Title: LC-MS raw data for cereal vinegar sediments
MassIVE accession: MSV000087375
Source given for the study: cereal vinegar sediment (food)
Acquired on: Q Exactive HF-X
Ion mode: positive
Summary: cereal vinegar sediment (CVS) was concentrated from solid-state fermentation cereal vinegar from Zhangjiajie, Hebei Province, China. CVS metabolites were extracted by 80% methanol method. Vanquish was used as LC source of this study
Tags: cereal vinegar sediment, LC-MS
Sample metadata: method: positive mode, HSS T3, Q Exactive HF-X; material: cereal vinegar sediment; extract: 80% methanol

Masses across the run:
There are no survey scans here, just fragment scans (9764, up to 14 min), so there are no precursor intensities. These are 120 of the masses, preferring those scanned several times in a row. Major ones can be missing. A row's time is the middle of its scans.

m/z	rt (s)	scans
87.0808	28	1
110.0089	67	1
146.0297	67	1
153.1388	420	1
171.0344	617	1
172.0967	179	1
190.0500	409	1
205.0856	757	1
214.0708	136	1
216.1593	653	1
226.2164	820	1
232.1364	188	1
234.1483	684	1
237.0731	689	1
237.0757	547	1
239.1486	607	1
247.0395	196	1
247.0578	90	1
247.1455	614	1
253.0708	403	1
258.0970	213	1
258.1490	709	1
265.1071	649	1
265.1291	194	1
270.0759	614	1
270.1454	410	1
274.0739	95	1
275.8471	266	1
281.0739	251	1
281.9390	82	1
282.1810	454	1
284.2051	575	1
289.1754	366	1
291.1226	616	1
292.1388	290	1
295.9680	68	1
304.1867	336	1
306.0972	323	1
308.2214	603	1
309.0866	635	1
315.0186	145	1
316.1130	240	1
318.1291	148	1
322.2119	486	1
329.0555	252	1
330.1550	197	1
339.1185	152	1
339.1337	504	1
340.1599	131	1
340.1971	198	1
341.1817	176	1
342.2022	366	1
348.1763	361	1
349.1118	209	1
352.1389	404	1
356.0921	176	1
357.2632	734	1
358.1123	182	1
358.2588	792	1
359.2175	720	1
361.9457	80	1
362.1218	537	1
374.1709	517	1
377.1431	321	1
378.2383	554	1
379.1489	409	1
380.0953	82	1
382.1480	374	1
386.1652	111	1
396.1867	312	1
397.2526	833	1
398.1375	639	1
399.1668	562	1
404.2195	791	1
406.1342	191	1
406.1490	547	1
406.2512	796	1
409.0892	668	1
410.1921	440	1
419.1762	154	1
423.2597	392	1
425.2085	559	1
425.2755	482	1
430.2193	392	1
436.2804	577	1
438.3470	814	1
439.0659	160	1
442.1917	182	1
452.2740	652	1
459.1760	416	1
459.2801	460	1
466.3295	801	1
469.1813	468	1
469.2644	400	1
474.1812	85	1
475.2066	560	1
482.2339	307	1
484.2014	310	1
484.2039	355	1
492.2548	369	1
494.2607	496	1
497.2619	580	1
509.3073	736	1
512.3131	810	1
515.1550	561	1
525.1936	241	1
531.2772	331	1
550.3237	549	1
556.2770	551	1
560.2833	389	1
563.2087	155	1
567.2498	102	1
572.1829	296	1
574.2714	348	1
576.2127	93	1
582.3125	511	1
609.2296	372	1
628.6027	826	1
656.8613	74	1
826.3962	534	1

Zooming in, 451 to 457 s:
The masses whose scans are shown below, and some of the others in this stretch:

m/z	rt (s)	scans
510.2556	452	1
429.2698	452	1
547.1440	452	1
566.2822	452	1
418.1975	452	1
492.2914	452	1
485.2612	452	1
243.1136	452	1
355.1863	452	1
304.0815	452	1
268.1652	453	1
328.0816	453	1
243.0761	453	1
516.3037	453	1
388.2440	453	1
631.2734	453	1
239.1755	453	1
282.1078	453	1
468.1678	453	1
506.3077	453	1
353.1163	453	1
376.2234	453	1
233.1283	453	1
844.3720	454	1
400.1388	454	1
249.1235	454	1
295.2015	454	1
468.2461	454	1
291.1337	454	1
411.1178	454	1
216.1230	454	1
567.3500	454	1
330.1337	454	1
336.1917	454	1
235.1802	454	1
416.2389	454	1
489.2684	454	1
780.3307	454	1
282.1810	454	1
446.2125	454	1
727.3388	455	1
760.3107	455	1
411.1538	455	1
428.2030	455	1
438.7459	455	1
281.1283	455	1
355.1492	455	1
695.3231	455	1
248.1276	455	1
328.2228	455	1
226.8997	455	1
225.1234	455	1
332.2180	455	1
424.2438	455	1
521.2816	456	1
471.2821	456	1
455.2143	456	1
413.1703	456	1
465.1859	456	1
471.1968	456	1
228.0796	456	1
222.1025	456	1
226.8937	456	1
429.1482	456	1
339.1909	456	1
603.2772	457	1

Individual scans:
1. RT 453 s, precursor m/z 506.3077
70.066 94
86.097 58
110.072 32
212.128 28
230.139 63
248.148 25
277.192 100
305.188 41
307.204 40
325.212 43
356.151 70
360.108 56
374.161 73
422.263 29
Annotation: By mass alone: 110.072 C5H8N3+, 86.097 C5H12N+, 70.066 C4H8N+. Formula: undetermined. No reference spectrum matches.

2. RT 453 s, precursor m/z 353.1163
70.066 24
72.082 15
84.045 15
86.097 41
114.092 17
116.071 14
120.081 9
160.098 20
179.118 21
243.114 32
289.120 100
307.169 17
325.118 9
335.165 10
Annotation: Formula candidates: C16H21N2O5S+ 0.66. Top candidate: [M+H]+ of C16H20N2O5S. Assuming C16H21N2O5S+: fragment formulas: 289.120 C15H17N2O4+, 243.114 C14H15N2O2+, 179.118 C10H15N2O+, 160.098 C7H14NO3+, 120.081 C8H10N+, 116.071 C5H10NO2+, 114.092 C6H12NO+, 86.097 C5H12N+, 84.045 C4H6NO+, 72.082 C4H10N+, 70.066 C4H8N+. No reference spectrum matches.

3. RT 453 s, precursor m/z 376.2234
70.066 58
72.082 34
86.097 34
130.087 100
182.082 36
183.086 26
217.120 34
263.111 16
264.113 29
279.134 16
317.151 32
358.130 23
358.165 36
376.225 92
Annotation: Tentative composition C20H30N3O4+. Another ion of the same compound would help confirm this.
Peak assignments:
- 70.066 C4H8N+
- 72.082 C4H10N+
- 86.097 C5H12N+
- 130.087 C6H12NO2+
- 182.082 C9H12NO3+
- 217.120 C9H17N2O4+
- 317.151 C17H21N2O4+ (C3H9N lost)
- 376.225 C20H30N3O4+ (precursor)

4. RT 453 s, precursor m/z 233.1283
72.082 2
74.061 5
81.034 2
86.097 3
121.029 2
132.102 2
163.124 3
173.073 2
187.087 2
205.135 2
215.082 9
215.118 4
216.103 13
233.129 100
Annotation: Composition C13H17N2O2+; not identified further.
Peak assignments:
- 72.082 C4H10N+
- 74.061 C3H8NO+
- 81.034 C5H5O+
- 86.097 C5H12N+
- 121.029 C7H5O2+
- 163.124 C10H15N2+ (C3H2O2 lost)
- 173.073 C10H9N2O+ (C3H8O lost)
- 187.087 C11H11N2O+ (C2H6O lost)
- 205.135 C12H17N2O+ (CO lost)
- 215.118 C13H15N2O+ (H2O lost)
- 216.103 C13H14NO2+ (NH3 lost)
- 233.129 C13H17N2O2+ (precursor)

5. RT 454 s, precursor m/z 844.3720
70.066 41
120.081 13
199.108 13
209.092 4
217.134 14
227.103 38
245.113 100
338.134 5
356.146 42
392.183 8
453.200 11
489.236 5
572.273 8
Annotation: Tentative composition C39H54N7O14+.
Peak assignments:
- 70.066 C4H8N+
- 120.081 C8H10N+
- 199.108 C9H15N2O3+
- 209.092 C10H13N2O3+
- 217.134 C13H17N2O+
- 227.103 C10H15N2O4+
- 245.113 C8H15N5O4+•
- 392.183 C19H26N3O6+

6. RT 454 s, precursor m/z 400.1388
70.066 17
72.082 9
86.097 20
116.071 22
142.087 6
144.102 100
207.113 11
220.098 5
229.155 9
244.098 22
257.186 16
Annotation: By mass alone: 144.102 C7H14NO2+, 142.087 C7H12NO2+, 116.071 C5H10NO2+, 86.097 C5H12N+, 72.082 C4H10N+, 70.066 C4H8N+. Formula: undetermined. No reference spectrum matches.

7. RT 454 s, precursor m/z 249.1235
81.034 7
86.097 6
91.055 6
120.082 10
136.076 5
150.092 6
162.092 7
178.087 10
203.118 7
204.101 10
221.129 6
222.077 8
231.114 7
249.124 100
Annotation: Tentative composition C13H17N2O3+. May be an in-source fragment.
Peak assignments:
- 81.034 C5H5O+
- 86.097 C5H12N+
- 91.055 C7H7+
- 120.082 C8H10N+
- 136.076 C8H10NO+
- 150.092 C9H12NO+ (C4H5NO2 lost)
- 162.092 C10H12NO+ (C3H5NO2 lost)
- 178.087 C10H12NO2+ (C3H5NO lost)
- 221.129 C12H17N2O2+ (CO lost)
- 231.114 C13H15N2O2+ (H2O lost)
- 249.124 C13H17N2O3+ (precursor)

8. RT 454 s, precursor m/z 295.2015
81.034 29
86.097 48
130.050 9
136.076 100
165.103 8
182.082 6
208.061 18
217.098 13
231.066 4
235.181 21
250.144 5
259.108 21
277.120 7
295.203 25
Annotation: Precursor loses C2H4O2 to 235.181. Formula candidates: C16H27N2O3+ 0.62. Top candidate: [M+H]+ of C16H26N2O3. Assuming C16H27N2O3+: assigned ions: 250.144 C14H20NO3+, 235.181 C14H23N2O+, 182.082 C9H12NO3+, 165.103 C9H13N2O+, 136.076 C8H10NO+, 130.050 C5H8NO3+, 86.097 C5H12N+, 81.034 C5H5O+. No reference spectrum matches.

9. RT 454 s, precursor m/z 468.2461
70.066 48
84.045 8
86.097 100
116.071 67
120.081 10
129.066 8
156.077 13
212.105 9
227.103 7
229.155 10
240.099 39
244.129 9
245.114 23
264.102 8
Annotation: Ion C21H34N5O7+, likely [M+H]+ of C21H33N5O7; structure open. This scan alone may not settle the call.
Candidates for C21H33N5O7 [M+H]+, with the chance of each:
- CC(C)CC(NC(=O)C1CCCN1C(=O)C(CCC(N)=O)NC(=O)C1CCC(=O)N1)C(=O)O (0.15)
- CCC(C)C(NC(=O)C1CCCN1C(=O)C(CCC(N)=O)NC(=O)C1CCC(=O)N1)C(=O)O (in silico) (0.04)
- none of these (0.81)
Peak assignments:
- 70.066 C4H8N+
- 84.045 C4H6NO+
- 86.097 C5H12N+
- 116.071 C5H10NO2+
- 120.081 C8H10N+
- 129.066 C5H9N2O2+
- 156.077 C6H10N3O2+
- 212.105 C9H14N3O3+
- 229.155 C11H21N2O3+
- 240.099 C10H14N3O4+
- 244.129 C10H18N3O4+
- 245.114 C10H17N2O5+

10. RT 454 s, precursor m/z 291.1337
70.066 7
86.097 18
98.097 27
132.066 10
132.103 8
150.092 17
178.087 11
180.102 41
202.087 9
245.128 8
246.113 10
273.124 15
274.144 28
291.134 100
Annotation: Composition C15H19N2O4+; not identified further.
Peak assignments:
- 70.066 C4H8N+
- 86.097 C5H12N+
- 98.097 C6H12N+
- 132.066 C5H10NO3+
- 132.103 C6H14NO2+
- 150.092 C9H12NO+
- 178.087 C10H12NO2+
- 180.102 C10H14NO2+
- 202.087 C12H12NO2+ (C3H7NO2 lost)
- 246.113 C14H16NO3+ (CH3NO lost)
- 273.124 C15H17N2O3+ (H2O lost)
- 291.134 C15H19N2O4+ (precursor)

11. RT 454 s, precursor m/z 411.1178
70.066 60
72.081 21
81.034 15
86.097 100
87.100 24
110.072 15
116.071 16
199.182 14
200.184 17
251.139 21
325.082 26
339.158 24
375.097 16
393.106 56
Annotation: By mass alone: 116.071 C5H10NO2+, 110.072 C5H8N3+, 86.097 C5H12N+, 81.034 C5H5O+, 72.081 C4H10N+, 70.066 C4H8N+. Formula: undetermined. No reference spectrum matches.

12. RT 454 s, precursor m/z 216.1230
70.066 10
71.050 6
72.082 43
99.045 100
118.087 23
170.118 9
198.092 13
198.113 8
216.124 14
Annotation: Composition C10H18NO4+; not identified further. Likely class: Carboxylic acids and derivatives.
Peak assignments:
- 70.066 C4H8N+
- 71.050 C4H7O+
- 72.082 C4H10N+
- 99.045 C5H7O2+
- 118.087 C5H12NO2+ (C5H6O2 lost)
- 170.118 C9H16NO2+ (CH2O2 lost)
- 198.113 C10H16NO3+ (H2O lost)
- 216.124 C10H18NO4+ (precursor)

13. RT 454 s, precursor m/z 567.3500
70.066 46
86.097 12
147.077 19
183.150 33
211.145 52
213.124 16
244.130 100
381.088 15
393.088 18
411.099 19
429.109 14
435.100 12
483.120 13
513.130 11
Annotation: Ion C27H47N6O7+, likely [M+H]+ of C27H46N6O7; structure open. Likely class: Polypeptides.
Peak assignments:
- 70.066 C4H8N+
- 86.097 C5H12N+
- 147.077 C5H11N2O3+
- 183.150 C10H19N2O+
- 211.145 C11H19N2O2+
- 213.124 C10H17N2O3+
- 244.130 C10H18N3O4+

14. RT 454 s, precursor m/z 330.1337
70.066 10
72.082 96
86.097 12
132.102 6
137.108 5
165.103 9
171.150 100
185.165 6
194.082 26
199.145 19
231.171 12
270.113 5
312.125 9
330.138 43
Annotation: By mass alone: 171.150 C9H19N2O+, 165.103 C9H13N2O+, 137.108 C8H13N2+, 132.102 C6H14NO2+, 86.097 C5H12N+, 72.082 C4H10N+, 70.066 C4H8N+. Formula: undetermined. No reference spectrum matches.

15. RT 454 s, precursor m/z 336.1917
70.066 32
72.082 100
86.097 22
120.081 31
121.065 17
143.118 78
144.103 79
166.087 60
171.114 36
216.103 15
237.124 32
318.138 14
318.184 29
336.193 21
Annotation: Tentatively Ala-Val-Phe, CC(N)C(=O)NC(C(=O)NC(Cc1ccccc1)C(=O)O)C(C)C or a related isomer (C17H25N3O4, [M+H]+).
Peak assignments:
- 70.066 C4H8N+
- 72.082 C4H10N+
- 86.097 C5H12N+
- 120.081 C8H10N+
- 121.065 C8H9O+
- 143.118 C7H15N2O+
- 144.103 C7H14NO2+
- 166.087 C9H12NO2+
- 171.114 C8H15N2O2+
- 216.103 C13H14NO2+
- 237.124 C12H17N2O3+ (C5H9NO lost)
- 336.193 C17H26N3O4+ (precursor)

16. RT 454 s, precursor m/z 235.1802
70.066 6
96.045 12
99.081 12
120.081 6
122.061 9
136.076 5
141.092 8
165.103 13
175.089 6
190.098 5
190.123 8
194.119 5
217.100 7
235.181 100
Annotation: Tentative composition C14H23N2O+. This spectrum alone may not be enough to confirm it.
Peak assignments:
- 70.066 C4H8N+
- 96.045 C5H6NO+
- 99.081 C6H11O+
- 120.081 C8H10N+
- 122.061 C7H8NO+
- 136.076 C8H10NO+ (C6H13N lost)
- 165.103 C9H13N2O+ (C5H10 lost)
- 190.123 C12H16NO+ (C2H7N lost)
- 235.181 C14H23N2O+ (precursor)

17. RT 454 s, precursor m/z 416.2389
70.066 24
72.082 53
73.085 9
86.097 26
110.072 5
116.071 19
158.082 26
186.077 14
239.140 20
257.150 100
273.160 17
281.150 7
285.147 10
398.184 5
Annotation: Ion C19H34N3O7+, likely [M+H]+ of C19H33N3O7; structure open.
Peak assignments:
- 70.066 C4H8N+
- 72.082 C4H10N+
- 86.097 C5H12N+
- 110.072 C5H8N3+
- 116.071 C5H10NO2+
- 158.082 C7H12NO3+
- 186.077 C8H12NO4+
- 239.140 C12H19N2O3+
- 257.150 C12H21N2O4+
- 273.160 C16H21N2O2+
- 281.150 C14H21N2O4+
- 285.147 C13H21N2O5+

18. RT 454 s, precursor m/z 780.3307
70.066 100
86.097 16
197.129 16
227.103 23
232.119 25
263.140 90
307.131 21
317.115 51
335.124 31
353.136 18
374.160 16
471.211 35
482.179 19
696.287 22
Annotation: By mass alone: 86.097 C5H12N+, 70.066 C4H8N+. Formula: undetermined. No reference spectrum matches.

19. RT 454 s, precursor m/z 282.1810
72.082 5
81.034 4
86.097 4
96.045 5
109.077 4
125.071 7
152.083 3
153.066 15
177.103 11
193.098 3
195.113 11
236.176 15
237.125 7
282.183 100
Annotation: Ion C14H24N3O3+, likely [M+H]+ of C14H23N3O3; structure open.
Peak assignments:
- 72.082 C4H10N+
- 81.034 C5H5O+
- 86.097 C5H12N+
- 96.045 C5H6NO+
- 109.077 C6H9N2+
- 125.071 C6H9N2O+
- 152.083 C7H10N3O+
- 153.066 C7H9N2O2+
- 177.103 C10H13N2O+
- 193.098 C10H13N2O2+ (C4H11NO lost)
- 195.113 C10H15N2O2+ (C4H9NO lost)
- 236.176 C13H22N3O+ (CH2O2 lost)
- 237.125 C12H17N2O3+ (C2H7N lost)
- 282.183 C14H24N3O3+ (precursor)

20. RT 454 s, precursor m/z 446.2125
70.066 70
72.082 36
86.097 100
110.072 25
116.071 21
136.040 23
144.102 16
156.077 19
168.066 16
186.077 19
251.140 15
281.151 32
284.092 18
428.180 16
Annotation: By mass alone: 168.066 C8H10NO3+, 156.077 C6H10N3O2+, 144.102 C7H14NO2+, 116.071 C5H10NO2+, 110.072 C5H8N3+, 86.097 C5H12N+, 70.066 C4H8N+. Formula: undetermined. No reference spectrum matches.

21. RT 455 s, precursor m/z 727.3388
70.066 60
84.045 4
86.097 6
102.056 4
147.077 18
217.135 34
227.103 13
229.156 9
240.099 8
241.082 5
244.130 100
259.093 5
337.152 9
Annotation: By mass alone: 147.077 C5H11N2O3+, 86.097 C5H12N+, 70.066 C4H8N+. Formula candidates: C33H51N4O14+ 0.08. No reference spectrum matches.

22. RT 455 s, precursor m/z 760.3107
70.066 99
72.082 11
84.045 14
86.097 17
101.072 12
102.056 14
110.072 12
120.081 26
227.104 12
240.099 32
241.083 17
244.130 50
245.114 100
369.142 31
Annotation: By mass alone: 120.081 C8H10N+, 110.072 C5H8N3+, 102.056 C4H8NO2+, 101.072 C4H9N2O+, 84.045 C4H6NO+, 72.082 C4H10N+, 70.066 C4H8N+. Formula: undetermined. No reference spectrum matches.

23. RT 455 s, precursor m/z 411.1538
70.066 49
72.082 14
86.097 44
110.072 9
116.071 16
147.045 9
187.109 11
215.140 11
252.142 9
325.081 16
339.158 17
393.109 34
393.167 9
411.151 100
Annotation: By mass alone: 116.071 C5H10NO2+, 110.072 C5H8N3+, 86.097 C5H12N+, 72.082 C4H10N+, 70.066 C4H8N+. Formula: undetermined. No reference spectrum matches.

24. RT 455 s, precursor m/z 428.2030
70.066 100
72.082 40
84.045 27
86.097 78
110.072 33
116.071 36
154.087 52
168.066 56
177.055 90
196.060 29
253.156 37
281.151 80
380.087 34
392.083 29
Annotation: Likely metal adduct ion.

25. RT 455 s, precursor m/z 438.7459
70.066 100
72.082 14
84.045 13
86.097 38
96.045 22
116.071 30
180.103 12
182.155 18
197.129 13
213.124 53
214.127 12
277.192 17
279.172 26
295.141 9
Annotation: By mass alone: 116.071 C5H10NO2+, 96.045 C5H6NO+, 86.097 C5H12N+, 84.045 C4H6NO+, 72.082 C4H10N+, 70.066 C4H8N+. Formula: undetermined. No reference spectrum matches.

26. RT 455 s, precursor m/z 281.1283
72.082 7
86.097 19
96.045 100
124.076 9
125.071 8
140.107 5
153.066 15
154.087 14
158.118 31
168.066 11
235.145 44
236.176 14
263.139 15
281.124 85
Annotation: Tentative composition C17H17N2O2+.

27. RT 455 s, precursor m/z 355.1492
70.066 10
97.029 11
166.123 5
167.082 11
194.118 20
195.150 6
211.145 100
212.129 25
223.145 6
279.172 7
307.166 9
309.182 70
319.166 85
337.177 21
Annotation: Tentative composition C16H23N2O7+. Another ion of the same compound would help confirm this.

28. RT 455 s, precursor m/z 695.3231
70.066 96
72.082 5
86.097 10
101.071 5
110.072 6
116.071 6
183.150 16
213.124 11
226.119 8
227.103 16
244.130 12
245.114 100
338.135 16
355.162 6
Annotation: By mass alone: 116.071 C5H10NO2+, 110.072 C5H8N3+, 86.097 C5H12N+, 70.066 C4H8N+. Formula: undetermined. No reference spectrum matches.

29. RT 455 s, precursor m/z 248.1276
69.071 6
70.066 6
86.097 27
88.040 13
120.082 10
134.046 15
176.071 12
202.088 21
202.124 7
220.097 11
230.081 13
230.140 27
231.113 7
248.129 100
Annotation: Tentative composition C14H18NO3+.
Peak assignments:
- 69.071 C5H9+
- 70.066 C4H8N+
- 86.097 C5H12N+
- 88.040 C3H6NO2+
- 120.082 C8H10N+
- 176.071 C10H10NO2+ (C4H8O lost)
- 202.088 C12H12NO2+ (C2H6O lost)
- 202.124 C13H16NO+ (CH2O2 lost)
- 248.129 C14H18NO3+ (precursor)

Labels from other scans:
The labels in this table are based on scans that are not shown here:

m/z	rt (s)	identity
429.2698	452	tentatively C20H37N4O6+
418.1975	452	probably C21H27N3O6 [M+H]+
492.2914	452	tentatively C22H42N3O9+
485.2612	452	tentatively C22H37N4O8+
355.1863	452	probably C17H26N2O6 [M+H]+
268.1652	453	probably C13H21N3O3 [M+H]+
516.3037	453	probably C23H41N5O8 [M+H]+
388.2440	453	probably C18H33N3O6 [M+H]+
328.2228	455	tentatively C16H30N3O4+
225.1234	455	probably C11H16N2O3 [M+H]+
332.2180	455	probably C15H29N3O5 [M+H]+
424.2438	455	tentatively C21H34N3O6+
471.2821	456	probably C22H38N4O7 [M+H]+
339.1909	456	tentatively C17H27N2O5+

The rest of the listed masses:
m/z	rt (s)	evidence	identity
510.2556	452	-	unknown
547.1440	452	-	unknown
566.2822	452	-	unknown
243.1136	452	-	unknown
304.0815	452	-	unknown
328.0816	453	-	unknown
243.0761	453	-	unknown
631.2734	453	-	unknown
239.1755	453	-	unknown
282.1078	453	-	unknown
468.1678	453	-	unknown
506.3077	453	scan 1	unknown
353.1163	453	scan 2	unknown
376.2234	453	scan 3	tentatively C20H30N3O4+
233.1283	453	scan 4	C13H17N2O2+
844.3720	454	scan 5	tentatively C39H54N7O14+
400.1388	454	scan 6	unknown
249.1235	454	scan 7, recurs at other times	tentatively C13H17N2O3+ (perhaps background, or a peak's tail)
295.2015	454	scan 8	unknown
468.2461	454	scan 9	probably C21H33N5O7 [M+H]+
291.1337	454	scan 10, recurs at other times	C15H19N2O4+ (perhaps background, or a peak's tail)
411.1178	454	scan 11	unknown
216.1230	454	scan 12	C10H18NO4+
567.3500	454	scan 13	probably C27H46N6O7 [M+H]+
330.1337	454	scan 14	unknown
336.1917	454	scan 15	tentatively Ala-Val-Phe or an isomer, C17H25N3O4 [M+H]+
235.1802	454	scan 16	tentatively C14H23N2O+
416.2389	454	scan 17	probably C19H33N3O7 [M+H]+
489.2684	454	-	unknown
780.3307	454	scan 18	unknown
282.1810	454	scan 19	probably C14H23N3O3 [M+H]+
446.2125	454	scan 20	unknown
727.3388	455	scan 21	unknown
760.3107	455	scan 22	unknown
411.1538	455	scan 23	unknown
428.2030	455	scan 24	probably a metal adduct ion
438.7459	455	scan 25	unknown
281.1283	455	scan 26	tentatively C17H17N2O2+
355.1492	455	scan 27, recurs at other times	tentatively C16H23N2O7+ (perhaps background, or a peak's tail)
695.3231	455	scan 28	unknown
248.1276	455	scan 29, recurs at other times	tentatively C14H18NO3+ (perhaps background, or a peak's tail)
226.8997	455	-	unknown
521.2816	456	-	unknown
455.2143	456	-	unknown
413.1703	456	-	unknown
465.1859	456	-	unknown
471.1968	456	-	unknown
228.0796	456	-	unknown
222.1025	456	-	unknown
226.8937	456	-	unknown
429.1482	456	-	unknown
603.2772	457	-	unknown